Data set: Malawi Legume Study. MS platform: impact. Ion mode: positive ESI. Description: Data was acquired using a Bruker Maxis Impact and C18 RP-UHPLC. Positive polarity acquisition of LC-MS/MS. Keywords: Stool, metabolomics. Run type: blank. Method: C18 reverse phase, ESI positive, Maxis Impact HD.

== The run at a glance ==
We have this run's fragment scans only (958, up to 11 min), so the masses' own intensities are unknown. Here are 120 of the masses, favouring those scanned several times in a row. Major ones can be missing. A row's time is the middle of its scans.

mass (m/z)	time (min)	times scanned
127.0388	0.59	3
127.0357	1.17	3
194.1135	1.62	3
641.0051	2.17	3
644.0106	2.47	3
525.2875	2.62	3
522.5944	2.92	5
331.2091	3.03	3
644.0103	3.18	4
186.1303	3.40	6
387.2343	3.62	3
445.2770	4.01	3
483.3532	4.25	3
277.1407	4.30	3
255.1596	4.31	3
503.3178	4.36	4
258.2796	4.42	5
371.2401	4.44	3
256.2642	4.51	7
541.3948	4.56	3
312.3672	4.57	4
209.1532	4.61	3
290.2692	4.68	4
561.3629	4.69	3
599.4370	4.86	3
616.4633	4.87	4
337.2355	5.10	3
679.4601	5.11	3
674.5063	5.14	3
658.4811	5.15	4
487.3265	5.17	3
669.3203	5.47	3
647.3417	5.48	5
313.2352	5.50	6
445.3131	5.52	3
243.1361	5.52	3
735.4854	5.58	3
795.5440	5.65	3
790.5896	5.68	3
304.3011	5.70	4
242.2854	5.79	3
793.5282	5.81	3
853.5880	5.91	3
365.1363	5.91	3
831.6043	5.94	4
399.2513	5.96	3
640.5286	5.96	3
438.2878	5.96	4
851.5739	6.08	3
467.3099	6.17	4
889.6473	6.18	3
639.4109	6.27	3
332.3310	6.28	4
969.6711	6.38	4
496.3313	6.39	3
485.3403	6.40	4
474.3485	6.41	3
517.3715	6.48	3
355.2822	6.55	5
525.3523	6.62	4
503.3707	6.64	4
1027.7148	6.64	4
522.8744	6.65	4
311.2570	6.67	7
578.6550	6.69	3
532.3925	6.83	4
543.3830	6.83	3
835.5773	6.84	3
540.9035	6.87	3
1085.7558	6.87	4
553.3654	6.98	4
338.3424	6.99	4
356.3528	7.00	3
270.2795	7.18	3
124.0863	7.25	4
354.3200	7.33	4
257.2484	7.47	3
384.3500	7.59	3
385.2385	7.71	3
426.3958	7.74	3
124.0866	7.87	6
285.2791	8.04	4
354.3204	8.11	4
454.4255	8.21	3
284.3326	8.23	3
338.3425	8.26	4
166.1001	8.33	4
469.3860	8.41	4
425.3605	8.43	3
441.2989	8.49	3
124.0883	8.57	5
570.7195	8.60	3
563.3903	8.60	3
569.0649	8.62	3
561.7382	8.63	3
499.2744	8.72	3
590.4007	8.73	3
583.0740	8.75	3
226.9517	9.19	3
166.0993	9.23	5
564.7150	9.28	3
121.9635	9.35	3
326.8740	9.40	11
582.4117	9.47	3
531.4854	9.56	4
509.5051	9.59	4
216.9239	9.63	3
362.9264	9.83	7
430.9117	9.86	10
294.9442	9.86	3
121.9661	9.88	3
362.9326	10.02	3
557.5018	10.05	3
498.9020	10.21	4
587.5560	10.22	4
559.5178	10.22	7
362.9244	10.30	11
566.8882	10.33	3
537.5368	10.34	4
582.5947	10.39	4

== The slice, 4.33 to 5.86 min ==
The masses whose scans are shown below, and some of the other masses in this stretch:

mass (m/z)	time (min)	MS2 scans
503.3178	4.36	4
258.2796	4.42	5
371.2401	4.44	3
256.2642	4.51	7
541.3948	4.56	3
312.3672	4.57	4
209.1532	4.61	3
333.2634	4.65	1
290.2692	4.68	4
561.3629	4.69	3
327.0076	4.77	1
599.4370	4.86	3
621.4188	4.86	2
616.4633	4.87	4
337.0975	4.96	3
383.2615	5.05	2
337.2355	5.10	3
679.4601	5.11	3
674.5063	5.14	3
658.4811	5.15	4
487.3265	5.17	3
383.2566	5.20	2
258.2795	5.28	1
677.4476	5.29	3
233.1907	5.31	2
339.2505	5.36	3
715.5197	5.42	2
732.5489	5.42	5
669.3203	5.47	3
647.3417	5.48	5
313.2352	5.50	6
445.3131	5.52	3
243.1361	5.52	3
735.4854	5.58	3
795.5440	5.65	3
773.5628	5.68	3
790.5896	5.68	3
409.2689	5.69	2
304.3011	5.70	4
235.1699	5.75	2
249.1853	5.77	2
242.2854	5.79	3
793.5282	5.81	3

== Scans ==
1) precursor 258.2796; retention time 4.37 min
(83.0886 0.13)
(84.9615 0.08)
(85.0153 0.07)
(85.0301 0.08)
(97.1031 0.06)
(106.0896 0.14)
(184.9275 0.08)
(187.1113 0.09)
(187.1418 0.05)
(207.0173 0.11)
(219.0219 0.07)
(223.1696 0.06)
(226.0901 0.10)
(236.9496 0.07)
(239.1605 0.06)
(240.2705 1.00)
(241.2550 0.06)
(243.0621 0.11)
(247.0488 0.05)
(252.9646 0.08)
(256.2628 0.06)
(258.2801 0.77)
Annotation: Ion C16H36NO+, likely [M+H]+ of C16H35NO; structure open.
Candidates for C16H35NO [M+H]+, with the chance of each:
- 1-aminohexadecan-2-ol, CCCCCCCCCCCCCCC(O)CN (0.28)
- other (0.72)
Annotated peaks:
- m/z 240.2705 C16H34N+ loss of H2O
- m/z 258.2801 precursor

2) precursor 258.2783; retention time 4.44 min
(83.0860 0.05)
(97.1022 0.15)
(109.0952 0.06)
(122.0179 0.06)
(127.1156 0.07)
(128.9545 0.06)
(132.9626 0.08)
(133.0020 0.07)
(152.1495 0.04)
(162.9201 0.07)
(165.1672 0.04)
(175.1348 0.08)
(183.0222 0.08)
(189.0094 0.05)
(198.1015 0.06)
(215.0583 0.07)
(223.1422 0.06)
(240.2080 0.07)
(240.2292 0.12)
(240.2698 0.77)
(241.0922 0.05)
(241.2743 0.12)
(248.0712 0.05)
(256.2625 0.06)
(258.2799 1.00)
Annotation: Ion C16H36NO+, likely [M+H]+ of C16H35NO; structure open.
Candidates for C16H35NO [M+H]+, with the chance of each:
- 1-aminohexadecan-2-ol, CCCCCCCCCCCCCCC(O)CN (0.26)
- other (0.74)
Annotated peaks:
- m/z 83.0860 C6H11+
- m/z 97.1022 C7H13+
- m/z 240.2698 C16H34N+ loss of H2O
- m/z 258.2799 precursor

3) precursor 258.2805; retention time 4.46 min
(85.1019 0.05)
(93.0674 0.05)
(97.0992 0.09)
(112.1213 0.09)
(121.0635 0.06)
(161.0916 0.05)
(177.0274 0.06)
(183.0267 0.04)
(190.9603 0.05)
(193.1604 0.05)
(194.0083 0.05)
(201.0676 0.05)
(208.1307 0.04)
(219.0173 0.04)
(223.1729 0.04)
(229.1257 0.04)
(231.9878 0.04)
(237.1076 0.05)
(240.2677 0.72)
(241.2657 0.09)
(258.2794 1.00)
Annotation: Best ion formula, uncertain: C16H36NO+.
Candidates for C16H35NO [M+H]+, with the chance of each:
- 1-aminohexadecan-2-ol, CCCCCCCCCCCCCCC(O)CN (0.13)
- 1-(tridecylamino)propan-2-ol, CCCCCCCCCCCCCNCC(C)O (0.06)
- other (0.81)
Annotated peaks:
- m/z 85.1019 C6H13+
- m/z 240.2677 C16H34N+ loss of H2O
- m/z 258.2794 precursor

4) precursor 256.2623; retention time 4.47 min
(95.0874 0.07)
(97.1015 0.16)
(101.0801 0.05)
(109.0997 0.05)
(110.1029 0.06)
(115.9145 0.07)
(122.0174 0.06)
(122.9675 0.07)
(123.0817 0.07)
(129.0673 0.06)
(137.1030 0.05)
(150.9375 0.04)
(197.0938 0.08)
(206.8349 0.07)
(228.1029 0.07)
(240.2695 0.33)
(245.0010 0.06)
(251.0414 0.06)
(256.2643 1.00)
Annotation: Best ion formula, uncertain: C16H34NO+. This scan alone may not settle the call.

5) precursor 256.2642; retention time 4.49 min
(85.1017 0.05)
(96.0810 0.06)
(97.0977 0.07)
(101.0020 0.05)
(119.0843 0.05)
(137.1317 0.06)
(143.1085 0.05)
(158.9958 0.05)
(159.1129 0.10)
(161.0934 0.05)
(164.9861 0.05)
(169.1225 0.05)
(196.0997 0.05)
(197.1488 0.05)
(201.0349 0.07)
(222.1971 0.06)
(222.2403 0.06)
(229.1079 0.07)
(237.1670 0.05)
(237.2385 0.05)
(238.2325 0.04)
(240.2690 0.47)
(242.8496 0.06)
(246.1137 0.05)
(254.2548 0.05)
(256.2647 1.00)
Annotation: Best ion formula, uncertain: C16H34NO+.

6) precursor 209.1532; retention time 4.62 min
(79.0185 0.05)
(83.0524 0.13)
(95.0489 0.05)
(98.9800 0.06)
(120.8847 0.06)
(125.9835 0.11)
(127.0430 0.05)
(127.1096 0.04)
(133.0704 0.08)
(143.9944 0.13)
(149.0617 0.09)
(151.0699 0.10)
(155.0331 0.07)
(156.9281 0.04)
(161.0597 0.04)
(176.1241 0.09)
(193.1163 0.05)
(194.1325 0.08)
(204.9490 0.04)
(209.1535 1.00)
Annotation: Best ion formula, uncertain: C13H21O2+. This scan alone may not settle the call.

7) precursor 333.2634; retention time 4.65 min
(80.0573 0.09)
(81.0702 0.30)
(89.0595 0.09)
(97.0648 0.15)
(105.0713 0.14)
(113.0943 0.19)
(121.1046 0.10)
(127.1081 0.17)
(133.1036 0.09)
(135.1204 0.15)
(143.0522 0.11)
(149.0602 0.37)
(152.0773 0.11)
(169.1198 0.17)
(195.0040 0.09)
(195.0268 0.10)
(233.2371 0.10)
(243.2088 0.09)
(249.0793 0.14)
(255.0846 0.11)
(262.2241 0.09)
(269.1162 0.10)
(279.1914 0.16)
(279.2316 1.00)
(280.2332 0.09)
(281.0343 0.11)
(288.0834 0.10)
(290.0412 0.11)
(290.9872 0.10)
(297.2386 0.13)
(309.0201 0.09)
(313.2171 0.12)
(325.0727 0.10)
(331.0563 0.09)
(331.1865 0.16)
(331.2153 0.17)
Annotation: Ion C18H37O5+, likely [M+H]+ of C18H36O5; structure open. Much of the strong signal is not assigned to this ion.

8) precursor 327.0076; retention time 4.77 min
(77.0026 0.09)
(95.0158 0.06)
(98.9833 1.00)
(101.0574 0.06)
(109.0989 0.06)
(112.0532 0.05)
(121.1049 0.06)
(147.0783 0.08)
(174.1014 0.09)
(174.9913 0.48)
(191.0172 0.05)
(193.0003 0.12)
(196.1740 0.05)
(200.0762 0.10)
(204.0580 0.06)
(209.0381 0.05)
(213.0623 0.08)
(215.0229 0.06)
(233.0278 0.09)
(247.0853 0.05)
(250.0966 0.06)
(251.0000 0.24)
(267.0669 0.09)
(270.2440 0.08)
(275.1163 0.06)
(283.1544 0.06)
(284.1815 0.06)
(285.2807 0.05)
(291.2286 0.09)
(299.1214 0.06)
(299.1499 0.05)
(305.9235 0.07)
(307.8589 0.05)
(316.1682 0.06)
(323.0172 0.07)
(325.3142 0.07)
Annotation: [M+H]+ of C9H18Cl3O4P; a weak lead is Tris(1-chloro-2-propyl)phosphate, CC(CCl)OP(=O)(OC(C)CCl)OC(C)CCl or something close to it.
Candidates for C9H18Cl3O4P [M+H]+, with the chance of each:
- Tris(1-chloro-2-propyl)phosphate, CC(CCl)OP(=O)(OC(C)CCl)OC(C)CCl (0.43)
- Tris(2-chloropropyl) phosphate, CC(Cl)COP(=O)(OCC(C)Cl)OCC(C)Cl (0.11)
- bis(1-chloropropan-2-yl) 2-chloropropyl phosphate, CC(Cl)COP(=O)(OC(C)CCl)OC(C)CCl (0.04)
- 1-chloropropan-2-yl bis(3-chloropropyl) phosphate, CC(CCl)OP(=O)(OCCCCl)OCCCCl (0.03)
- other (0.39)

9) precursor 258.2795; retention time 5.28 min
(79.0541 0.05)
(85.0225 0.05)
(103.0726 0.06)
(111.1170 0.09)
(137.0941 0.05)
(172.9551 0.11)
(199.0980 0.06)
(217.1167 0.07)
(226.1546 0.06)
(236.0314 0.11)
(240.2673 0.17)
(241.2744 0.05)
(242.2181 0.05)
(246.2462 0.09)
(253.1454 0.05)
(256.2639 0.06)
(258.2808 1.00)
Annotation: Best ion formula, uncertain: C16H36NO+.

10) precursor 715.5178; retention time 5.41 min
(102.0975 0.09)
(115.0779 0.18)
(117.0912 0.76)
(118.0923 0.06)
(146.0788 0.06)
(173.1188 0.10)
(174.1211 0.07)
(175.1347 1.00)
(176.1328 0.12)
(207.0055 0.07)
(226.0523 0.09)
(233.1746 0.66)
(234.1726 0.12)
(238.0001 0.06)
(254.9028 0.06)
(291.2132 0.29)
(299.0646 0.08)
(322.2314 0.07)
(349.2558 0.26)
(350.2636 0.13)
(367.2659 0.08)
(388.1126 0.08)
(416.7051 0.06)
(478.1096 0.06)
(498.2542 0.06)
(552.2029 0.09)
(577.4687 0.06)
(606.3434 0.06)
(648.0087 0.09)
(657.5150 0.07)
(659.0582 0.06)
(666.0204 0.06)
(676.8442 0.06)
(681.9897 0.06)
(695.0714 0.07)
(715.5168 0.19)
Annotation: Composition C36H75O13+; not identified further. This scan alone may not settle the call.

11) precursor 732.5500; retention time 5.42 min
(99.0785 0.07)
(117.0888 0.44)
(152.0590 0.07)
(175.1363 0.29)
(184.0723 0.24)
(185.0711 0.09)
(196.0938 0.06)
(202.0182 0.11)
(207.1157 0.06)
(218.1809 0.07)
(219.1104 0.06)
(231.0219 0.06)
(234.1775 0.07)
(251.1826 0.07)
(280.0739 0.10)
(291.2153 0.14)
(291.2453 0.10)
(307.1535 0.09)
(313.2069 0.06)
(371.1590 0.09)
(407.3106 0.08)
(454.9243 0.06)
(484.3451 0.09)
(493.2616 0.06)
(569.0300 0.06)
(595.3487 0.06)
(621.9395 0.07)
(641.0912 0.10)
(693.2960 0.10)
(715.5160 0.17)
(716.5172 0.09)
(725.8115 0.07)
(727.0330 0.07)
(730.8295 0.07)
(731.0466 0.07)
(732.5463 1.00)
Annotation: PC 32:1, C40H78NO8P, [M+H]+; phosphatidylcholine by its class-specific fragments.
Annotated peaks:
- m/z 184.0723 C5H15NO4P+
- m/z 291.2153 C15H31O5+
- m/z 307.1535 C17H23O5+
- m/z 716.5172 C39H75NO8P+ loss of CH4
- m/z 732.5463 precursor

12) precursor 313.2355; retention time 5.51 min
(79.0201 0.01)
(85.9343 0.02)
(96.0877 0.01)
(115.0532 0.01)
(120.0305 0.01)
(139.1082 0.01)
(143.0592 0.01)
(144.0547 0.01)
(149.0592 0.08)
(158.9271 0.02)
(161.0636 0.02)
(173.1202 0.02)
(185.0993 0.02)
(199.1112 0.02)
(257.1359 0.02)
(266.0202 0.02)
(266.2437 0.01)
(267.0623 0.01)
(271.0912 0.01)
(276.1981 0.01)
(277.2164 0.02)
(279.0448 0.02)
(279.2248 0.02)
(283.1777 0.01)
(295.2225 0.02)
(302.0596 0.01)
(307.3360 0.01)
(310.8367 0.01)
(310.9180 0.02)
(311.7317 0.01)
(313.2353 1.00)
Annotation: Best ion formula, uncertain: C18H33O4+. This scan alone may not settle the call.

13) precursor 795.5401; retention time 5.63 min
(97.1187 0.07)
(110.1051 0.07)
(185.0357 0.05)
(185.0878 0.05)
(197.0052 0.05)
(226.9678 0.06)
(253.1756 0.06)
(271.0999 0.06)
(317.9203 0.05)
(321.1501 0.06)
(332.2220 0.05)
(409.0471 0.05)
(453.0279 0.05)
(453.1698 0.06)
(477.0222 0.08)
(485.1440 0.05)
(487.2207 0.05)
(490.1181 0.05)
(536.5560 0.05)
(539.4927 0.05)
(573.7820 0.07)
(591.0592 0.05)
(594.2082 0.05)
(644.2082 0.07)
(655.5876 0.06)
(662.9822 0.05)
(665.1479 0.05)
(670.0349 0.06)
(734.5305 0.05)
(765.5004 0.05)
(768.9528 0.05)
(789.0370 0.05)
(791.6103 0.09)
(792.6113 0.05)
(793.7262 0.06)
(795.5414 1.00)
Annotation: Best ion formula, uncertain: C39H80NaO14+. Another ion of the same compound would help confirm this.

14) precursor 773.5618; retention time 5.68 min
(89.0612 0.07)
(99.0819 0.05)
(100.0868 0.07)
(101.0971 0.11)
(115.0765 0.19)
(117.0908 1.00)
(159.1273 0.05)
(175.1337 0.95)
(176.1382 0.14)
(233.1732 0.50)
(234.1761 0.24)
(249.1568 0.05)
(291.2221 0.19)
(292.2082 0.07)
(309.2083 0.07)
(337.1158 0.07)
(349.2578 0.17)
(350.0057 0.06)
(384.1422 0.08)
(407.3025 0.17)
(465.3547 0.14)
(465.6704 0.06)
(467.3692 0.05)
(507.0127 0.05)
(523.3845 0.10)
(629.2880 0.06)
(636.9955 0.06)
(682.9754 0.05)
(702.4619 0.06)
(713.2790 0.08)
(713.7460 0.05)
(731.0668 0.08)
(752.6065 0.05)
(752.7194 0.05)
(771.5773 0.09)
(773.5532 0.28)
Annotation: Tentatively CC(O)COC(C)COC(C)COC(C)COC(C)COC(C)COC(C)COC(C)COC(C)COC(C)COC(C)COC(C)COC(C)CO (C39H80O14, [M+H]+).
Candidates for C39H80O14 [M+H]+, with the chance of each:
- CC(O)COC(C)COC(C)COC(C)COC(C)COC(C)COC(C)COC(C)COC(C)COC(C)COC(C)COC(C)COC(C)CO (0.63)
- other (0.37)
Annotated peaks:
- m/z 101.0971 C6H13O+
- m/z 115.0765 C6H11O2+
- m/z 117.0908 C6H13O2+
- m/z 175.1337 C9H19O3+
- m/z 233.1732 C12H25O4+
- m/z 309.2083 C18H29O4+
- m/z 337.1158 C13H21O10+
- m/z 349.2578 C18H37O6+
- m/z 407.3025 C21H43O7+
- m/z 523.3845 C27H55O9+

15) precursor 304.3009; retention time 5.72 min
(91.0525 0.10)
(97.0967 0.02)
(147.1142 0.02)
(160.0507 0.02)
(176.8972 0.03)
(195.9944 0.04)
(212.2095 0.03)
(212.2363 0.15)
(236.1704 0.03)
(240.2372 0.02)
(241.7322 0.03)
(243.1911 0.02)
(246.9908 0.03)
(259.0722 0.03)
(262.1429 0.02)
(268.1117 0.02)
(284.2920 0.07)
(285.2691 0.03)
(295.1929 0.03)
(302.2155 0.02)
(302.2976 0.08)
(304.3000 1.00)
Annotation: Composition C21H38N+; not identified further.

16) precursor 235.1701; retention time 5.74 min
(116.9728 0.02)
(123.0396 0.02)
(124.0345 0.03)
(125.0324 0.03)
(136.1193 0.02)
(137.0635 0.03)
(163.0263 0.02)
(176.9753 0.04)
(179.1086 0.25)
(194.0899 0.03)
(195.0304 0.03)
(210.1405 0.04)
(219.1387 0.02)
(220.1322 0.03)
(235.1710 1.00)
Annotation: Ion C15H23O2+, likely [M+H]+ of C15H22O2; structure open.

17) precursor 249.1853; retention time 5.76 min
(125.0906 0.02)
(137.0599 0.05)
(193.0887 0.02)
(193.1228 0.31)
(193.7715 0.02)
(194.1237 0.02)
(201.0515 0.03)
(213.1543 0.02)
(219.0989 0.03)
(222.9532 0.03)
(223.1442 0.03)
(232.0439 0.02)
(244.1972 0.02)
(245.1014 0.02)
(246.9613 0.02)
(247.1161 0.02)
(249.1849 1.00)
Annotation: Best ion formula, uncertain: C16H25O2+. This scan alone may not settle the call.
Annotated peaks:
- m/z 137.0599 C8H9O2+
- m/z 193.1228 C12H17O2+ loss of C4H8
- m/z 249.1849 precursor

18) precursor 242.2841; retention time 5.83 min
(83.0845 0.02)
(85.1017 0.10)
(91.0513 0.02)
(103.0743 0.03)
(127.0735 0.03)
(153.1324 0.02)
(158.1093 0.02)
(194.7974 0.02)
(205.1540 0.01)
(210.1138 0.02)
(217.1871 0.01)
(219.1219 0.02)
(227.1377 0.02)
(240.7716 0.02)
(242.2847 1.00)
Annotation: Composition C16H36N+; not identified further.

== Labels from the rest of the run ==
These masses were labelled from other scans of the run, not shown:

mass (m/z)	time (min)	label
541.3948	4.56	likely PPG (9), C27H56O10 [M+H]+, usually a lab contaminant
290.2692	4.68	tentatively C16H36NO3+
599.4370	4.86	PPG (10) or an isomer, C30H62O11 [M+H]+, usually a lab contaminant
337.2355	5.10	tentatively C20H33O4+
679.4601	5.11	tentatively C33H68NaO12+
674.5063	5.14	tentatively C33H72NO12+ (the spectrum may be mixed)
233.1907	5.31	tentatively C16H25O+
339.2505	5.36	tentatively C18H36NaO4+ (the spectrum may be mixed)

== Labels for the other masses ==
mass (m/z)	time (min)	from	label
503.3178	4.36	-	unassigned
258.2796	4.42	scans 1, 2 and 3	probably C16H35NO [M+H]+
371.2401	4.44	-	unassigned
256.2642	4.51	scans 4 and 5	tentatively C16H34NO+
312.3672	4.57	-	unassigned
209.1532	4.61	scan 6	tentatively C13H21O2+
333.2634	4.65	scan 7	probably C18H36O5 [M+H]+ (the spectrum may be mixed)
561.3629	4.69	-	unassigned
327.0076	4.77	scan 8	tentatively Tris(1-chloro-2-propyl)phosphate or an isomer, C9H18Cl3O4P [M+H]+, usually a lab contaminant
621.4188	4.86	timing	probably [M+Na]+ of the molecule that gives 599.4370 (PPG (10) or an isomer), usually a lab contaminant
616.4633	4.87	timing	probably [M+NH4]+ of the molecule that gives 599.4370 (PPG (10) or an isomer), usually a lab contaminant
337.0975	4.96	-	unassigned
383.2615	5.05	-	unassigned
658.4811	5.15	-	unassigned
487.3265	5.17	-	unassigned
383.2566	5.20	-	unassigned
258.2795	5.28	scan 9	tentatively C16H36NO+
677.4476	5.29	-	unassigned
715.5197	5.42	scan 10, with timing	probably C36H75O13+, though it may just be [M+H-NH3]+ of the molecule that gives 732.5489 (PC 32:1)
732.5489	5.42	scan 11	PC 32:1, C40H78NO8P [M+H]+
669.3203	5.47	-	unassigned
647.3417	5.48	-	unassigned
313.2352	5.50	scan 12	tentatively C18H33O4+, in a PEG-type series, so probably a contaminant
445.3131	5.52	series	probably an ethoxylated polymer, in a series with steps of C2H4O
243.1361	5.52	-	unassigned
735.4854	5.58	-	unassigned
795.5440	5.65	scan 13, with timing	probably [M+Na]+ of the molecule that gives 773.5628 (C39H80O14), usually a lab contaminant
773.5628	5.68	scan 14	tentatively CC(O)COC(C)COC(C)COC(C)COC(C)COC(C)COC(C)COC(C)COC(C)COC(C)COC(C)COC(C)COC(C)CO, C39H80O14 [M+H]+, usually a lab contaminant
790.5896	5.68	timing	probably [M+NH4]+ of the molecule that gives 773.5628 (C39H80O14), usually a lab contaminant
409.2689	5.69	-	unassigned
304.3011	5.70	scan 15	probably C21H38N+
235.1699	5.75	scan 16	probably C15H22O2 [M+H]+
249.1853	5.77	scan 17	tentatively C16H25O2+
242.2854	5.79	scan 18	probably C16H36N+
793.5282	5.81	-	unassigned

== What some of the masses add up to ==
- At 4.86 min, 3 masses probably come from one molecule, PPG (10) or an isomer (C30H62O11), usually a lab contaminant: 599.4370 [M+H]+, 621.4188 [M+Na]+ and 616.4633 [M+NH4]+.
- At 5.68 min, 3 masses probably come from one molecule, tentatively CC(O)COC(C)COC(C)COC(C)COC(C)COC(C)COC(C)COC(C)COC(C)COC(C)COC(C)COC(C)COC(C)CO (C39H80O14), usually a lab contaminant: 773.5628 [M+H]+, 795.5440 [M+Na]+ and 790.5896 [M+NH4]+.